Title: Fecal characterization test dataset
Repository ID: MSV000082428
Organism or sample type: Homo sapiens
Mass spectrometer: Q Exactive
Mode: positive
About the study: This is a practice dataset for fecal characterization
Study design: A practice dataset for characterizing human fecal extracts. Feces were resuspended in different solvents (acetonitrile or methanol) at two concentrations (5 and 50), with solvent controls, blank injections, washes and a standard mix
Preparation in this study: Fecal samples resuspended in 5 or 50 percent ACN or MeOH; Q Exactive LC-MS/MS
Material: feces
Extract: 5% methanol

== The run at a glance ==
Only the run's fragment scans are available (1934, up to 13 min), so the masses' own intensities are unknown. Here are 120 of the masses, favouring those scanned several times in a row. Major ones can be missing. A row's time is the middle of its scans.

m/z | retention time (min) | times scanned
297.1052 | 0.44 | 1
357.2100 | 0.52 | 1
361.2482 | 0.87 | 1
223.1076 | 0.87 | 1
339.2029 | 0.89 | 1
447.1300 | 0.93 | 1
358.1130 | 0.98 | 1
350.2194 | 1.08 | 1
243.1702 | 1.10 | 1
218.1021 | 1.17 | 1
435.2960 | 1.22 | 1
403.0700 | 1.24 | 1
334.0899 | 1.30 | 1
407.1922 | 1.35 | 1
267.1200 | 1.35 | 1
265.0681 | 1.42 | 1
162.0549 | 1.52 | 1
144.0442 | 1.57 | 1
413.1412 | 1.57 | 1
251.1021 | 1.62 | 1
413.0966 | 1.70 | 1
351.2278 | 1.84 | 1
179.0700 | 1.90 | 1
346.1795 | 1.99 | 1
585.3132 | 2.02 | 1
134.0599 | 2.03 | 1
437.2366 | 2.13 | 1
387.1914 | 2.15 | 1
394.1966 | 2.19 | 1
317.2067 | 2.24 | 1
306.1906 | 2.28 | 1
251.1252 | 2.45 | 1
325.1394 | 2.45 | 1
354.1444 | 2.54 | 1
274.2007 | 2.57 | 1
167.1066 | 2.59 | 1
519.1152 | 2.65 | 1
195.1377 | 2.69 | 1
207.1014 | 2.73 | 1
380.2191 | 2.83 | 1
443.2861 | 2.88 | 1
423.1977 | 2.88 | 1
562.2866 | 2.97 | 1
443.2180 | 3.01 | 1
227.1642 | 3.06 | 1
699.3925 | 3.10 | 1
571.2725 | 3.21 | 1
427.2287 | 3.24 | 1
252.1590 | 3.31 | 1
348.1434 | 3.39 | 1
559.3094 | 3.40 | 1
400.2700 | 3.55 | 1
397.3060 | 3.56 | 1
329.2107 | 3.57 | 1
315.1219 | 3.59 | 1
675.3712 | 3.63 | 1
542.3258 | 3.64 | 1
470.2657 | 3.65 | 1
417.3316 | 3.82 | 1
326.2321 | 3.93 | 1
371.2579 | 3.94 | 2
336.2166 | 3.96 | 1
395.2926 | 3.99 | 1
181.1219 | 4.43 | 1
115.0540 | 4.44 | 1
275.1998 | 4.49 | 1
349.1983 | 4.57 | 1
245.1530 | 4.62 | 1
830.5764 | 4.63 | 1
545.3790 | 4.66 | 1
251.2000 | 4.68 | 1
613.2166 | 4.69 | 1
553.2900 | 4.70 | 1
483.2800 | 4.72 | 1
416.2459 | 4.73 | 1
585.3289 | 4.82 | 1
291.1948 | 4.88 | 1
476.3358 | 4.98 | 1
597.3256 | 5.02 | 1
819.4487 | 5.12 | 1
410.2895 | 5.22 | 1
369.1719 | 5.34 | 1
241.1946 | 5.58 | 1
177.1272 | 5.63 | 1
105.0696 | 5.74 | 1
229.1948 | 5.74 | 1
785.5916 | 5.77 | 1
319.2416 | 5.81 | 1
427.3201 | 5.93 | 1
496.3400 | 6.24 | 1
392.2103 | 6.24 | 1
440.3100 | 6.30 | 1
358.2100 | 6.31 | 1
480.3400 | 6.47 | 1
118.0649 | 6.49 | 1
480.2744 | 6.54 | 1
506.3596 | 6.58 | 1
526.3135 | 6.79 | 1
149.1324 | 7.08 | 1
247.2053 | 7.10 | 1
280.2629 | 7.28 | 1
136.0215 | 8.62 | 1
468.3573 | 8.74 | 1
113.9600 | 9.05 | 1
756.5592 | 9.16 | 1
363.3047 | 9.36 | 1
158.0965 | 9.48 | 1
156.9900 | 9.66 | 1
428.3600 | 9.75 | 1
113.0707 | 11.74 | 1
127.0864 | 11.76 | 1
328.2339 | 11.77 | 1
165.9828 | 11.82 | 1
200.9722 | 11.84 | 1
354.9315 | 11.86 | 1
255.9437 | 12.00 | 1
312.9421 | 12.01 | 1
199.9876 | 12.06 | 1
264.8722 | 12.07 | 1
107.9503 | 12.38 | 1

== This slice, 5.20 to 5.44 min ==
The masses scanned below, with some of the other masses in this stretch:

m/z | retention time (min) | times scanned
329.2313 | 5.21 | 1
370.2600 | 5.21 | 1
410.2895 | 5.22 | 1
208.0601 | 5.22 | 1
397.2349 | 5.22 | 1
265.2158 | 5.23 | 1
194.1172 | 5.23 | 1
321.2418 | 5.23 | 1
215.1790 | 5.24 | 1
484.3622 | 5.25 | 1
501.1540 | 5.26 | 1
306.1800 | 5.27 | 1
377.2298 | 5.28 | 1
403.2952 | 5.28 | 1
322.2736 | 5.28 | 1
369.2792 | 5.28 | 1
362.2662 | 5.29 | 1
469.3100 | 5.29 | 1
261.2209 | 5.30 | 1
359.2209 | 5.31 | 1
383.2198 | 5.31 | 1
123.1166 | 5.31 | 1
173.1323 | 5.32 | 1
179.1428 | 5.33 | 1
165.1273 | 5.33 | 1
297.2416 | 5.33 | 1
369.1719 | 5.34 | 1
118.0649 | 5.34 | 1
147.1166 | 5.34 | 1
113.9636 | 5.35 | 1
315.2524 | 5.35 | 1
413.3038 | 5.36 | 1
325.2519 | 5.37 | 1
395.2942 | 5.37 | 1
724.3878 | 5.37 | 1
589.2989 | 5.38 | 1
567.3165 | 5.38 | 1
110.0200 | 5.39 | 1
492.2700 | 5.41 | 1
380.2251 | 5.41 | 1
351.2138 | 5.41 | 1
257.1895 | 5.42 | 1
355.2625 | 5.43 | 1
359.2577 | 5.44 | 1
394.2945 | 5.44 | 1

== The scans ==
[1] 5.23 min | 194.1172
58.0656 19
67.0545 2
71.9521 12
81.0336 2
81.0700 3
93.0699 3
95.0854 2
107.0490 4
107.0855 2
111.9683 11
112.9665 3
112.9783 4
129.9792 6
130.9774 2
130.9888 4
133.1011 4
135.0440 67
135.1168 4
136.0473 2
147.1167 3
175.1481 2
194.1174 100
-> C11H16NO2+; most likely C11H16NO2 as [M]+. No structure assigned. (p = 0.79).
Candidates for C11H16NO2 [M]+, with the chance of each: 0.48 (4-carboxyphenyl)methyl-trimethylazanium, C[N+](C)(C)Cc1ccc(C(=O)O)cc1 | 0.03 (3-carboxyphenyl)methyl-trimethylazanium, C[N+](C)(C)Cc1cccc(C(=O)O)c1 | 0.49 none of these
Annotated peaks: 194.1174 = precursor | 135.1168 = C10H15+ (CHNO2 lost) | 135.0440 = C8H7O2+ (C3H9N lost) | 133.1011 = C10H13+ (CH3NO2 lost) | 107.0490 = C7H7O+ (C4H9NO lost) | 93.0699 = C7H9+ | 81.0700 = C6H9+ | 58.0656 = C3H8N+

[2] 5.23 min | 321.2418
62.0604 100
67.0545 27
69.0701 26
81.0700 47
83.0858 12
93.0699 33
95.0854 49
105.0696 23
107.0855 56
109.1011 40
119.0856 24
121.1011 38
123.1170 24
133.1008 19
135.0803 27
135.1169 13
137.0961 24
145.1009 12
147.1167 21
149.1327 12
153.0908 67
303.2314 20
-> Ion formula C20H33O3+; adduct and structure open. (p = 1.00).
Annotated peaks: 303.2314 = C20H31O2+ (H2O lost) | 153.0908 = C9H13O2+ | 149.1327 = C11H17+ | 147.1167 = C11H15+ | 145.1009 = C11H13+ | 137.0961 = C9H13O+ | 135.1169 = C10H15+ | 135.0803 = C9H11O+ | 133.1008 = C10H13+ | 123.1170 = C9H15+ | 121.1011 = C9H13+ | 119.0856 = C9H11+ | 109.1011 = C8H13+ | 107.0855 = C8H11+ | 105.0696 = C8H9+ | 95.0854 = C7H11+ | 93.0699 = C7H9+ | 83.0858 = C6H11+ | 81.0700 = C6H9+ | 69.0701 = C5H9+ | 67.0545 = C5H7+

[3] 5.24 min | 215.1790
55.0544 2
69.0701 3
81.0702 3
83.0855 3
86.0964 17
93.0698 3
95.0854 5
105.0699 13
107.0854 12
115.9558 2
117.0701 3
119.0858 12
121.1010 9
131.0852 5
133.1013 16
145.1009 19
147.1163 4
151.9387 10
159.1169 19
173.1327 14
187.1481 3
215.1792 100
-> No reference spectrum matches. Formula: undetermined. Precursor loses C2H4 to 187.1481, C3H6 to 173.1327, C4H8 to 159.1169, C5H8 to 147.1163. Fragments with one fitting formula: 173.1327 C13H17+, 159.1169 C12H15+, 147.1163 C11H15+, 145.1009 C11H13+, 133.1013 C10H13+, 131.0852 C10H11+, 121.1010 C9H13+, 119.0858 C9H11+, 117.0701 C9H9+, 107.0854 C8H11+, 105.0699 C8H9+, 95.0854 C7H11+, 93.0698 C7H9+, 83.0855 C6H11+, 81.0702 C6H9+, 69.0701 C5H9+, 55.0544 C4H7+.

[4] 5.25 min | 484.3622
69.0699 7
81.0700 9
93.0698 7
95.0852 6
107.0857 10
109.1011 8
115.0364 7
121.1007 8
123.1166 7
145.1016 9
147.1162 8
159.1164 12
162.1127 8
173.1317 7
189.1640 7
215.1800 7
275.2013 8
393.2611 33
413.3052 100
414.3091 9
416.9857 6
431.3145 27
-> C27H50NO6+; most likely C27H46O6 as [M+NH4]+. No structure assigned. (p = 0.91). Class: Steroids and steroid derivatives.
Candidates for C27H46O6 [M+NH4]+, with the chance of each: 0.17 CC(CCC(O)C(C)C(=O)O)C1CCC2C3C(O)CC4CC(O)CCC4(C)C3CC(O)C12C | 0.09 CC(CCCC(C)(O)C(=O)O)C1CCC2C3C(O)CC4CC(O)CCC4(C)C3CC(O)C12C | 0.05 CC(CCCC(C)C1CCC2C3C(O)CC4CC(O)C(O)CC4(C)C3CC(O)C12C)C(=O)O | 0.04 CC(CC(O)CC(C)C1CCC2C3C(O)CC4CC(O)CCC4(C)C3CC(O)C12C)C(=O)O | 0.03 CC(CCC(O)C(C)C(=O)O)C1C(O)CC2C3C(O)CC4CC(O)CCC4(C)C3CCC21C | 0.62 none of these
Annotated peaks: 431.3145 = C27H43O4+ (2 H2O + NH3 lost) | 413.3052 = C27H41O3+ | 215.1800 = C16H23+ | 189.1640 = C14H21+ | 173.1317 = C13H17+ | 162.1127 = C7H16NO3+ | 159.1164 = C12H15+ | 147.1162 = C11H15+ | 145.1016 = C11H13+ | 123.1166 = C9H15+ | 121.1007 = C9H13+ | 109.1011 = C8H13+ | 107.0857 = C8H11+ | 95.0852 = C7H11+ | 93.0698 = C7H9+ | 81.0700 = C6H9+ | 69.0699 = C5H9+

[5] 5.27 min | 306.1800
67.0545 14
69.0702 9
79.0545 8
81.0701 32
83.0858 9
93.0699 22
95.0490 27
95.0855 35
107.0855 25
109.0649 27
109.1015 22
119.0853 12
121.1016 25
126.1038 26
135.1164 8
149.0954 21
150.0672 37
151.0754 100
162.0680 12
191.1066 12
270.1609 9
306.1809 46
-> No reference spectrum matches. Tentative formulas, best first: C16H24N3O3+ 0.09. Fragments with one fitting formula: 135.1164 C10H15+, 121.1016 C9H13+, 119.0853 C9H11+, 109.1015 C8H13+, 109.0649 C7H9O+, 107.0855 C8H11+, 95.0855 C7H11+, 95.0490 C6H7O+, 93.0699 C7H9+, 83.0858 C6H11+, 81.0701 C6H9+, 79.0545 C6H7+, 69.0702 C5H9+, 67.0545 C5H7+.

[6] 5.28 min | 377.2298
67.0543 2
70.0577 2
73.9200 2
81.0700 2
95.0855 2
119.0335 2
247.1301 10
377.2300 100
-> C20H34NaO5+; most likely C20H34O5 as [M+Na]+. No structure assigned. (p = 0.87).
Annotated peaks: 377.2300 = precursor | 247.1301 = C13H20NaO3+ | 119.0335 = C4H7O4+ | 95.0855 = C7H11+ | 81.0700 = C6H9+ | 67.0543 = C5H7+

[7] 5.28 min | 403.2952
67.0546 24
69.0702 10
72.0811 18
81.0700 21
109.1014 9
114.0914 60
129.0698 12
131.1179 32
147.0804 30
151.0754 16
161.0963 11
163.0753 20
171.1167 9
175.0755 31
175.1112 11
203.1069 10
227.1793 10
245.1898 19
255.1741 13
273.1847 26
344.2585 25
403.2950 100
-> Ion formula probably C24H39N2O3+. (p = 0.52).
Annotated peaks: 403.2950 = precursor | 344.2585 = C22H34NO2+ (C2H5NO lost) | 273.1847 = C18H25O2+ | 255.1741 = C18H23O+ | 245.1898 = C17H25O+ | 227.1793 = C17H23+ | 203.1069 = C13H15O2+ | 175.1112 = C12H15O+ | 175.0755 = C11H11O2+ | 171.1167 = C13H15+ | 163.0753 = C10H11O2+ | 161.0963 = C11H13O+ | 151.0754 = C9H11O2+ | 147.0804 = C10H11O+ | 131.1179 = C6H15N2O+ | 129.0698 = C10H9+ | 114.0914 = C6H12NO+ | 109.1014 = C8H13+ | 81.0700 = C6H9+ | 72.0811 = C4H10N+ | 69.0702 = C5H9+ | 67.0546 = C5H7+

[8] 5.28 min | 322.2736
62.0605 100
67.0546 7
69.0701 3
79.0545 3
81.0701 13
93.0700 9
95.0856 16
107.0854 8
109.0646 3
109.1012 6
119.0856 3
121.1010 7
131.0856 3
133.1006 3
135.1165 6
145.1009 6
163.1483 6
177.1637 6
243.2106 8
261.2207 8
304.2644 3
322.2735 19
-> Tentatively the lipid NAE 18:3 (C20H35NO2, [M+H]+). (p = 0.97).
Annotated peaks: 322.2735 = precursor | 261.2207 = C18H29O+ (C2H7NO lost) | 243.2106 = C18H27+ | 177.1637 = C13H21+ | 163.1483 = C12H19+ | 145.1009 = C11H13+ | 135.1165 = C10H15+ | 121.1010 = C9H13+ | 109.1012 = C8H13+ | 107.0854 = C8H11+ | 95.0856 = C7H11+ | 93.0700 = C7H9+ | 81.0701 = C6H9+ | 67.0546 = C5H7+ | 62.0605 = C2H8NO+

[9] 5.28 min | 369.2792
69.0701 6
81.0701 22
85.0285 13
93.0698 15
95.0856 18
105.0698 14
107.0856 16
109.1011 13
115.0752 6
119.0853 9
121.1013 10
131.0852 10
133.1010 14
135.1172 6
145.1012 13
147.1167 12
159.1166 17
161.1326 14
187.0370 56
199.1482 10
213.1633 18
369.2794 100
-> Ion formula probably C25H37O2+. (p = 0.78).
Annotated peaks: 369.2794 = precursor | 213.1633 = C16H21+ | 199.1482 = C15H19+ | 161.1326 = C12H17+ | 159.1166 = C12H15+ | 147.1167 = C11H15+ | 145.1012 = C11H13+ | 135.1172 = C10H15+ | 133.1010 = C10H13+ | 131.0852 = C10H11+ | 121.1013 = C9H13+ | 119.0853 = C9H11+ | 115.0752 = C6H11O2+ | 109.1011 = C8H13+ | 107.0856 = C8H11+ | 105.0698 = C8H9+ | 95.0856 = C7H11+ | 93.0698 = C7H9+ | 85.0285 = C4H5O2+ | 81.0701 = C6H9+ | 69.0701 = C5H9+

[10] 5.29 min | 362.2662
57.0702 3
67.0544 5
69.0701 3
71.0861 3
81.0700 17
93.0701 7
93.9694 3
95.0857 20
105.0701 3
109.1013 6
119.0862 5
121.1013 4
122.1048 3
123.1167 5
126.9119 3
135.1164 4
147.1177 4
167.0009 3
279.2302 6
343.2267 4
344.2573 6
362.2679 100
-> Probably FA 18:1 amide of glycine, C20H37NO3, as [M+Na]+. (p = 0.79).
Annotated peaks: 362.2679 = precursor | 279.2302 = C16H32NaO2+ (C4H5NO lost) | 147.1177 = C11H15+ | 135.1164 = C10H15+ | 123.1167 = C9H15+ | 121.1013 = C9H13+ | 119.0862 = C9H11+ | 109.1013 = C8H13+ | 105.0701 = C8H9+ | 95.0857 = C7H11+ | 93.0701 = C7H9+ | 81.0700 = C6H9+ | 71.0861 = C5H11+ | 69.0701 = C5H9+ | 67.0544 = C5H7+ | 57.0702 = C4H9+

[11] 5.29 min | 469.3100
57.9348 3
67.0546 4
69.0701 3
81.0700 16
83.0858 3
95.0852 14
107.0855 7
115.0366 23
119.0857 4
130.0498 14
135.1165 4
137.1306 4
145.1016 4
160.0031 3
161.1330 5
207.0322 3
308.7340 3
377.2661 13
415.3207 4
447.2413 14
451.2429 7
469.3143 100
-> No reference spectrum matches. Formula: undetermined. Fragments with one fitting formula: 161.1330 C12H17+, 145.1016 C11H13+, 135.1165 C10H15+, 130.0498 C5H8NO3+, 119.0857 C9H11+, 107.0855 C8H11+, 95.0852 C7H11+, 83.0858 C6H11+, 81.0700 C6H9+, 69.0701 C5H9+, 67.0546 C5H7+.

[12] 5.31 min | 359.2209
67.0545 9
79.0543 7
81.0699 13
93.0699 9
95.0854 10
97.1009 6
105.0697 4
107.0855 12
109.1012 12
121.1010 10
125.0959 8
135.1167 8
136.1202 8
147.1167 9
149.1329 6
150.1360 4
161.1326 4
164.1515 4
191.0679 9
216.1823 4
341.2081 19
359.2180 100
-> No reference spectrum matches. Formula: undetermined. Fragments with one fitting formula: 161.1326 C12H17+, 149.1329 C11H17+, 147.1167 C11H15+, 135.1167 C10H15+, 125.0959 C8H13O+, 121.1010 C9H13+, 109.1012 C8H13+, 107.0855 C8H11+, 105.0697 C8H9+, 97.1009 C7H13+, 95.0854 C7H11+, 93.0699 C7H9+, 81.0699 C6H9+, 79.0543 C6H7+, 67.0545 C5H7+.

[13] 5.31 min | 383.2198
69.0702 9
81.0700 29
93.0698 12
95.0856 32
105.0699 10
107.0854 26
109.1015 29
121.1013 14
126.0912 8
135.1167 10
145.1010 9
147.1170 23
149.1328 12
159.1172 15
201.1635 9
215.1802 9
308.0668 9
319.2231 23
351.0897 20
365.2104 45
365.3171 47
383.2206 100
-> Ion formula probably C22H32NaO4+. This scan alone may not settle the call. (p = 0.70).
Annotated peaks: 383.2206 = precursor | 215.1802 = C16H23+ | 201.1635 = C15H21+ | 159.1172 = C12H15+ | 149.1328 = C11H17+ | 147.1170 = C11H15+ | 145.1010 = C11H13+ | 135.1167 = C10H15+ | 121.1013 = C9H13+ | 109.1015 = C8H13+ | 107.0854 = C8H11+ | 105.0699 = C8H9+ | 95.0856 = C7H11+ | 93.0698 = C7H9+ | 81.0700 = C6H9+ | 69.0702 = C5H9+

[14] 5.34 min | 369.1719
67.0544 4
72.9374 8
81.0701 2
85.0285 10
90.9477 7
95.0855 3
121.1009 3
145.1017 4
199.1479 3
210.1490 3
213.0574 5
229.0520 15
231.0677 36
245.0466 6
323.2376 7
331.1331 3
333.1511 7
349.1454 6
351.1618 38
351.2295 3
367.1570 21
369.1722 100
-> Likely iron adduct ion: FeC18H33O4+. (p = 0.64)

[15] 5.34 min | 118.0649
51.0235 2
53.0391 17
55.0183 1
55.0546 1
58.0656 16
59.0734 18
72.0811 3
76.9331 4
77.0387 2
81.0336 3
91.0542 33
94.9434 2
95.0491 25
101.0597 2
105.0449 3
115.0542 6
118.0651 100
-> Ion formula C8H8N+; adduct and structure open.

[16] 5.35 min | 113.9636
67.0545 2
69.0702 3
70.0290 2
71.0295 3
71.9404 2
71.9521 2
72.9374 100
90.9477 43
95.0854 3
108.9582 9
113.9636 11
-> Likely iron adduct ion: FeC2H4NO+. (p = 0.97)

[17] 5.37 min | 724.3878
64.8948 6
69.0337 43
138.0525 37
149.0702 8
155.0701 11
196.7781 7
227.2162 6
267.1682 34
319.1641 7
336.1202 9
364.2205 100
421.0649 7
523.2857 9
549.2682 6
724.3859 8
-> C36H55N5NaO9+; most likely C36H55N5O9 as [M+Na]+. No structure assigned. Another ion of the same compound would help confirm this. (p = 0.70).
Annotated peaks: 724.3859 = precursor | 549.2682 = C28H38N4NaO6+ | 364.2205 = C17H31N3NaO4+ | 267.1682 = C12H24N2NaO3+ | 155.0701 = C8H11O3+ | 149.0702 = C8H9N2O+ | 138.0525 = C5H9NNaO2+ | 69.0337 = C4H5O+

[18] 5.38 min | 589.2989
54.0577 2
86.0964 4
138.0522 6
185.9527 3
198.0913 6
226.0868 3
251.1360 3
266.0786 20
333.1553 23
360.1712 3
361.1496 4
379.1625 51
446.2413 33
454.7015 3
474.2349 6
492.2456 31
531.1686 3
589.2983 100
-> C31H42N4NaO6+; most likely C31H42N4O6 as [M+Na]+. No structure assigned. (p = 0.81).
Annotated peaks: 589.2983 = precursor | 492.2456 = C26H35N3NaO5+ (C5H7NO lost) | 474.2349 = C26H33N3NaO4+ | 446.2413 = C25H33N3NaO3+ | 360.1712 = C22H22N3O2+ | 333.1553 = C16H21N4O4+ | 266.0786 = C14H13NNaO3+ | 251.1360 = C11H20N2NaO3+ | 226.0868 = C14H12NO2+ | 198.0913 = C13H12NO+ | 138.0522 = C5H9NNaO2+ | 86.0964 = C5H12N+

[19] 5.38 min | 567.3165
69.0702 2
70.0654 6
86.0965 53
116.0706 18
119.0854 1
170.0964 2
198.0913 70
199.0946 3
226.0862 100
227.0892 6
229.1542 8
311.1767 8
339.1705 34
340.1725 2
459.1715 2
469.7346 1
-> Comes out with scan 18, and the two masses fit one molecule, C31H42N4O6, as [M+Na]+ there and [M+H]+ here. The ion is then C31H43N4O6+.
Annotated peaks: 339.1705 = C20H23N2O3+ | 229.1542 = C11H21N2O3+ | 226.0862 = C14H12NO2+ | 198.0913 = C13H12NO+ | 116.0706 = C5H10NO2+ | 86.0965 = C5H12N+ | 70.0654 = C4H8N+

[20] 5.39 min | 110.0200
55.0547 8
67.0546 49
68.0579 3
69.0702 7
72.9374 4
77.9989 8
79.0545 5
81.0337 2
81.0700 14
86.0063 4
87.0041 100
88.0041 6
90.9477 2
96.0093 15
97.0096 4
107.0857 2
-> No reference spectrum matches. Formula: undetermined.

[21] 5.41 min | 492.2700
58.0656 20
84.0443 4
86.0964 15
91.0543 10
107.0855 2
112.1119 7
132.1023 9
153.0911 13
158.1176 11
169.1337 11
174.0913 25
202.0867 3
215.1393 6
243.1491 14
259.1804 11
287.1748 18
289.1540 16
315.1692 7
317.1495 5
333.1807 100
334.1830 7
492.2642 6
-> Ion formula probably C25H38N3O7+. (p = 0.52).
Annotated peaks: 333.1807 = C18H25N2O4+ | 317.1495 = C17H21N2O4+ | 315.1692 = C18H23N2O3+ | 289.1540 = C16H21N2O3+ | 287.1748 = C17H23N2O2+ | 259.1804 = C16H23N2O+ | 243.1491 = C15H19N2O+ | 215.1393 = C10H19N2O3+ | 174.0913 = C11H12NO+ | 169.1337 = C9H17N2O+ | 158.1176 = C8H16NO2+ | 153.0911 = C9H13O2+ | 132.1023 = C6H14NO2+ | 112.1119 = C7H14N+ | 91.0543 = C7H7+ | 86.0964 = C5H12N+ | 84.0443 = C4H6NO+ | 58.0656 = C3H8N+

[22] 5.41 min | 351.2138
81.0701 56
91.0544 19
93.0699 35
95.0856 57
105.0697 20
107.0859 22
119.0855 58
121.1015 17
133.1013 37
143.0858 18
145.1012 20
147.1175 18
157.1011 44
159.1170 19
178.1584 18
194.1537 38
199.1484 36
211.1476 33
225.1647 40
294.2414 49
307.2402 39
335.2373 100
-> Ion formula probably C18H32NaO5+. This spectrum alone may not be enough to confirm it. (p = 0.56).
Annotated peaks: 211.1476 = C16H19+ | 199.1484 = C15H19+ | 159.1170 = C12H15+ | 157.1011 = C12H13+ | 147.1175 = C11H15+ | 145.1012 = C11H13+ | 143.0858 = C11H11+ | 133.1013 = C10H13+ | 121.1015 = C9H13+ | 119.0855 = C9H11+ | 107.0859 = C8H11+ | 105.0697 = C8H9+ | 95.0856 = C7H11+ | 93.0699 = C7H9+ | 91.0544 = C7H7+ | 81.0701 = C6H9+

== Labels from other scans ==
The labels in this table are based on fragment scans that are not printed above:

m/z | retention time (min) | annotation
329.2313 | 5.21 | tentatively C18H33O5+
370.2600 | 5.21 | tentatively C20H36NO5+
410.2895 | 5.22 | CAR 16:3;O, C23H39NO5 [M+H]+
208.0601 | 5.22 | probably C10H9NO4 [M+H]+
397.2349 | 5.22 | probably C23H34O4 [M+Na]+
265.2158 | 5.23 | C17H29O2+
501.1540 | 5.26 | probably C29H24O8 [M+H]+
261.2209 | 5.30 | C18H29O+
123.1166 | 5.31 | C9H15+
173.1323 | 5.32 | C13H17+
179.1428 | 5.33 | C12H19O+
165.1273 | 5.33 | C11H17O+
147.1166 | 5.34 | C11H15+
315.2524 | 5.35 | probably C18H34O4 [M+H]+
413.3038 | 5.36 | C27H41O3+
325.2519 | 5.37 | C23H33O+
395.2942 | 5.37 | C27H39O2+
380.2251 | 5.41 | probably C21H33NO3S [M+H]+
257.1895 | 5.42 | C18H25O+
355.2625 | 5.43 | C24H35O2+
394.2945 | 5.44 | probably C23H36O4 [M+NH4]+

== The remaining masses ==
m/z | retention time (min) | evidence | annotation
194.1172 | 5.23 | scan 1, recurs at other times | probably C11H16NO2 [M]+ (perhaps background, or a peak's tail)
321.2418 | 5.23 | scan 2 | C20H33O3+
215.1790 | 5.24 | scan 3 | unlabelled
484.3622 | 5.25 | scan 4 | probably C27H46O6 [M+NH4]+
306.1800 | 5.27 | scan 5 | unlabelled
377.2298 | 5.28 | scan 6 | probably C20H34O5 [M+Na]+
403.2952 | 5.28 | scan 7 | tentatively C24H39N2O3+
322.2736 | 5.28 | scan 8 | tentatively NAE 18:3, C20H35NO2 [M+H]+
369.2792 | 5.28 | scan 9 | tentatively C25H37O2+
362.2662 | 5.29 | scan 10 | likely FA 18:1 amide of glycine, C20H37NO3 [M+Na]+
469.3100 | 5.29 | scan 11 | unlabelled
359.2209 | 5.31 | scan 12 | unlabelled
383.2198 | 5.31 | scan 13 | tentatively C22H32NaO4+
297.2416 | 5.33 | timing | probably [M+H-H2O]+ of the molecule that gives 315.2524 (C18H34O4)
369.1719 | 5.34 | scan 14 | probably an iron adduct ion
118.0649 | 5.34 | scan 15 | probably C8H8N+
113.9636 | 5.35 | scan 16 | probably an iron adduct ion
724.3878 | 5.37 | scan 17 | probably C36H55N5O9 [M+Na]+
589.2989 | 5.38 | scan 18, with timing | probably [M+Na]+ of the molecule that gives 567.3165 (C31H42N4O6)
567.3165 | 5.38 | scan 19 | probably C31H42N4O6 [M+H]+
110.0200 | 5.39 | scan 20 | unlabelled
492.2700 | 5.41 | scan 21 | tentatively C25H38N3O7+
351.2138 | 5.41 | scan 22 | tentatively C18H32NaO5+
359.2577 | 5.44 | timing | probably [M+H-H2O]+ of the molecule that gives 394.2945 (C23H36O4)

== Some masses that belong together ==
- At 5.35 min, 2 masses probably come from one molecule, C18H34O4: 315.2524 [M+H]+ and 297.2416 [M+H-H2O]+.
- At 5.38 min, 2 masses probably come from one molecule, C31H42N4O6: 567.3165 [M+H]+ and 589.2989 [M+Na]+.
- At 5.44 min, 2 masses probably come from one molecule, C23H36O4: 394.2945 [M+NH4]+ and 359.2577 [M+H-H2O]+.